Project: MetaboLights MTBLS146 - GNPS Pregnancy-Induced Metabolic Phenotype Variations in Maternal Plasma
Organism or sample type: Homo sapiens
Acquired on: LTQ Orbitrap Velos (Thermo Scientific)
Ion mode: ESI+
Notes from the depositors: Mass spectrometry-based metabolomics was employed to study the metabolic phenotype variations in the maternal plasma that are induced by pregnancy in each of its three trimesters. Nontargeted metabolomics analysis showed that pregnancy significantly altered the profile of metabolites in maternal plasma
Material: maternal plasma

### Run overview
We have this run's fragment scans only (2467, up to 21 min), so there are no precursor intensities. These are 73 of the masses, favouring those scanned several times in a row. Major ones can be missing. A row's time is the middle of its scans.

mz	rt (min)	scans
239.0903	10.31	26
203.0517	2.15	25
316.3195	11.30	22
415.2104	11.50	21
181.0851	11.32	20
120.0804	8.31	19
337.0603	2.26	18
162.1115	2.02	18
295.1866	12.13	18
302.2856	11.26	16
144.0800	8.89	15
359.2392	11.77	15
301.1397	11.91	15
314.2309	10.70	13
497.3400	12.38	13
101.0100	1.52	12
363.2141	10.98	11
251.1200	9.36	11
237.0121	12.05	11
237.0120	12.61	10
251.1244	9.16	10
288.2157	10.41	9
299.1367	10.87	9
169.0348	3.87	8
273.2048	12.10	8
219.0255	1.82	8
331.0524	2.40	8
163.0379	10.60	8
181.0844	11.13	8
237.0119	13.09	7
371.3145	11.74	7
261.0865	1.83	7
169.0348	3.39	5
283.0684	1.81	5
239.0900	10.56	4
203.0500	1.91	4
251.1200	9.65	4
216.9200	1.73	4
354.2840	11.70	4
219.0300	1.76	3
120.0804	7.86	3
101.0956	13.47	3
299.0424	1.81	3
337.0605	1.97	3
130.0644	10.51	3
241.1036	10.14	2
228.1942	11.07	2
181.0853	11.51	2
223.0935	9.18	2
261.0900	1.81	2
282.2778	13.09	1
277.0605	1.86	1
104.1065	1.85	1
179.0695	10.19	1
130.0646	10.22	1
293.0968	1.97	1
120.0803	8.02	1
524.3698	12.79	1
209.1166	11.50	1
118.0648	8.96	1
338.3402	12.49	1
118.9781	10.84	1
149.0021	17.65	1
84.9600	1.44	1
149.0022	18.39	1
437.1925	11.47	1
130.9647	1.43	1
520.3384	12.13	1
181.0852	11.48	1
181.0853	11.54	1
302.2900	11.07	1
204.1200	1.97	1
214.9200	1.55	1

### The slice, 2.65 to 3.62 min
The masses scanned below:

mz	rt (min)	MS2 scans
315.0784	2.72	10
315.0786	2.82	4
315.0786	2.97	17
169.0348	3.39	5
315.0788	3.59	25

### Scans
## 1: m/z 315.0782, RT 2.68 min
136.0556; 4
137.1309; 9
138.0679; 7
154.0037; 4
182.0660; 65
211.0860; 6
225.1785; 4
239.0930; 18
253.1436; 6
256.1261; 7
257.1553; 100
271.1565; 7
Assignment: Best ion formula, uncertain: C10H16N2NaO8+. A better scan would help confirm this. Much of the strong signal is not assigned to this ion.

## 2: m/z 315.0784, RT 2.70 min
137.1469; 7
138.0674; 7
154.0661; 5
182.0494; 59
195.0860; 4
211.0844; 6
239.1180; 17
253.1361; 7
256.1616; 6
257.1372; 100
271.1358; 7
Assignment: Best ion formula, uncertain: C10H16N2NaO8+. A better scan would help confirm this. Much of the strong signal is not assigned to this ion.

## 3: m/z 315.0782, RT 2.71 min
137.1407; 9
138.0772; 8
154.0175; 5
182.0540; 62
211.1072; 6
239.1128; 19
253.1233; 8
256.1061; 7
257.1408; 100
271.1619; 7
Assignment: Best ion formula, uncertain: C10H16N2NaO8+. A better scan would help confirm this. Much of the strong signal is not assigned to this ion.

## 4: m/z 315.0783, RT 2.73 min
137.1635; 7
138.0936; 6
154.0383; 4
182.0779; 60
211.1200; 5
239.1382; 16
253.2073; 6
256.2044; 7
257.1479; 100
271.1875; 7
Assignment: Best ion formula, uncertain: C10H16N2NaO8+. A better scan would help confirm this. Much of the strong signal is not assigned to this ion.

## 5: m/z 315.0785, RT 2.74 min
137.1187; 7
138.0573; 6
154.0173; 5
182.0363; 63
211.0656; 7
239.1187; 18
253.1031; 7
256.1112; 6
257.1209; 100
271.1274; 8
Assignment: Best ion formula, uncertain: C10H16N2NaO8+. A better scan would help confirm this. Much of the strong signal is not assigned to this ion.

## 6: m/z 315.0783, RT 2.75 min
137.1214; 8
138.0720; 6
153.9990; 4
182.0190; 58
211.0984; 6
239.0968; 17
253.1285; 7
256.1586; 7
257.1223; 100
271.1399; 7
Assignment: Best ion formula, uncertain: C10H16N2NaO8+. A better scan would help confirm this. Much of the strong signal is not assigned to this ion.

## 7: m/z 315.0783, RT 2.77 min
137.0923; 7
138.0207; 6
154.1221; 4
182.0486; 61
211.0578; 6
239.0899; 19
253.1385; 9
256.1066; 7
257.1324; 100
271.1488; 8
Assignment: Ion formula C10H16N2NaO8+; adduct and structure open. A better scan would help confirm this. Much of the strong signal is not assigned to this ion.

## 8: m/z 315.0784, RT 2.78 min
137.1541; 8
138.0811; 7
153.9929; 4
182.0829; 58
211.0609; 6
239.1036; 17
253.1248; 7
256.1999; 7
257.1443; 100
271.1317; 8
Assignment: Best ion formula, uncertain: C10H16N2NaO8+. A better scan would help confirm this. Much of the strong signal is not assigned to this ion.

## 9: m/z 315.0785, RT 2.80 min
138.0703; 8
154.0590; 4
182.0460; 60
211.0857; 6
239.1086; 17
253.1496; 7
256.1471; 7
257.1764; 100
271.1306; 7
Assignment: Ion formula C10H16N2NaO8+; adduct and structure open. A better scan would help confirm this. Much of the strong signal is not assigned to this ion.

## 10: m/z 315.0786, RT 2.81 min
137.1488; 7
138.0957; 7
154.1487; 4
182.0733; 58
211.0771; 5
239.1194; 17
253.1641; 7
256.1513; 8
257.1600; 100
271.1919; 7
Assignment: Best ion formula, uncertain: C10H16N2NaO8+. A better scan would help confirm this. Much of the strong signal is not assigned to this ion.

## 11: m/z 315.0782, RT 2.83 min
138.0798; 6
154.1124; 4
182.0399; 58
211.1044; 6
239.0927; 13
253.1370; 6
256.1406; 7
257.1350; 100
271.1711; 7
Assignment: Best ion formula, uncertain: C10H16N2NaO8+. A better scan would help confirm this. Much of the strong signal is not assigned to this ion.

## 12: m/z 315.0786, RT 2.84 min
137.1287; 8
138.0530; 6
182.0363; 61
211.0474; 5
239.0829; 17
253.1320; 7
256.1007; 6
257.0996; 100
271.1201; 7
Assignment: Best ion formula, uncertain: C10H16N2NaO8+. A better scan would help confirm this. Much of the strong signal is not assigned to this ion.

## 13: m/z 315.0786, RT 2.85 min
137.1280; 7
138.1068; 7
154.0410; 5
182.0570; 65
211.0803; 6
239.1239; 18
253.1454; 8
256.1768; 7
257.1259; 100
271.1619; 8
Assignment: Best ion formula, uncertain: C10H16N2NaO8+. A better scan would help confirm this. Much of the strong signal is not assigned to this ion.

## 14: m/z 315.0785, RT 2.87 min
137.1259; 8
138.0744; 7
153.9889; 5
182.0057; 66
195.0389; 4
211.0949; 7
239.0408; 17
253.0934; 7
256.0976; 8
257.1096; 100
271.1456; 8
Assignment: Best ion formula, uncertain: C10H16N2NaO8+. A better scan would help confirm this. Much of the strong signal is not assigned to this ion.

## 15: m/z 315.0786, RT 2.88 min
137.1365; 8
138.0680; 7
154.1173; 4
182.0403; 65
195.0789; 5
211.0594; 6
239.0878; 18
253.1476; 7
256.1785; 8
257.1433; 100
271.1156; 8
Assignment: Best ion formula, uncertain: C10H16N2NaO8+. A better scan would help confirm this. Much of the strong signal is not assigned to this ion.

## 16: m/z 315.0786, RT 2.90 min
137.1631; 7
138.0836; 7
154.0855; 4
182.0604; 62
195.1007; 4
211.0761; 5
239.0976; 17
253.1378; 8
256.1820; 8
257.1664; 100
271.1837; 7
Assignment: Best ion formula, uncertain: C10H16N2NaO8+. A better scan would help confirm this. Much of the strong signal is not assigned to this ion.

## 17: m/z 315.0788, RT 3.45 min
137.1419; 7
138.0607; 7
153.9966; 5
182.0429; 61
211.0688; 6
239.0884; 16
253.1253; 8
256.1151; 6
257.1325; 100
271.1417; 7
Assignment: Best ion formula, uncertain: C10H16N2NaO8+. A better scan would help confirm this. Much of the strong signal is not assigned to this ion.

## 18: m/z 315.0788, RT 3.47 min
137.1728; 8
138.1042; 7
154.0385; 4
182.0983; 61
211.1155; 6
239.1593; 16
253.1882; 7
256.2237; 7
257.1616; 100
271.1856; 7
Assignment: Best ion formula, uncertain: C10H16N2NaO8+. A better scan would help confirm this. Much of the strong signal is not assigned to this ion.

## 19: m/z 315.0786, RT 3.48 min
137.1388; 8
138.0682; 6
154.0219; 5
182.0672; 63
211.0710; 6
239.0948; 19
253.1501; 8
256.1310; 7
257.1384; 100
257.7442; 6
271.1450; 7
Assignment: Best ion formula, uncertain: C10H16N2NaO8+. A better scan would help confirm this. Much of the strong signal is not assigned to this ion.

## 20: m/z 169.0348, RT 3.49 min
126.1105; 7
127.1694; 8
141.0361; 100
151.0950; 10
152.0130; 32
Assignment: Best ion formula, uncertain: C5H5N4O3+. A better scan would help confirm this.

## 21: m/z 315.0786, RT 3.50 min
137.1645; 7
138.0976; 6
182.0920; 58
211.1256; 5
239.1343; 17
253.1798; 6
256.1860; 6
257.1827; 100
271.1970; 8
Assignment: Best ion formula, uncertain: C10H16N2NaO8+. A better scan would help confirm this. Much of the strong signal is not assigned to this ion.

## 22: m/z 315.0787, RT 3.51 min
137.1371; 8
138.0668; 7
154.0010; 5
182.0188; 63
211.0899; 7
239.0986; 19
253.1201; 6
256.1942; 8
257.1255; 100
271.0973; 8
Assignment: Best ion formula, uncertain: C10H16N2NaO8+. A better scan would help confirm this. Much of the strong signal is not assigned to this ion.

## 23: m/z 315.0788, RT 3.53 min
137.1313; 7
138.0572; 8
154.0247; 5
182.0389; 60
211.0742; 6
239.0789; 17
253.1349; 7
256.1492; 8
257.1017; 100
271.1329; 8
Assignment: Best ion formula, uncertain: C10H16N2NaO8+. A better scan would help confirm this. Much of the strong signal is not assigned to this ion.

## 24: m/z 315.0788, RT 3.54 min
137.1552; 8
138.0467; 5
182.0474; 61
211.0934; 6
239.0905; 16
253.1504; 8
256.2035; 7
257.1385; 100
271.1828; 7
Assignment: Best ion formula, uncertain: C10H16N2NaO8+. A better scan would help confirm this. Much of the strong signal is not assigned to this ion.

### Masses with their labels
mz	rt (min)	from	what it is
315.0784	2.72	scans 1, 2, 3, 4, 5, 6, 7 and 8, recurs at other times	tentatively C10H16N2NaO8+ (the spectrum may be mixed) (perhaps background, or a peak's tail)
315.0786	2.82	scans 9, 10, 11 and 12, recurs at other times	probably C10H16N2NaO8+ (the spectrum may be mixed) (perhaps background, or a peak's tail)
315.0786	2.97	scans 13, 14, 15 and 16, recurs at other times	tentatively C10H16N2NaO8+ (the spectrum may be mixed) (perhaps background, or a peak's tail)
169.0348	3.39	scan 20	tentatively C5H5N4O3+
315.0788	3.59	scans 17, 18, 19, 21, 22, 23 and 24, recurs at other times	tentatively C10H16N2NaO8+ (the spectrum may be mixed) (perhaps background, or a peak's tail)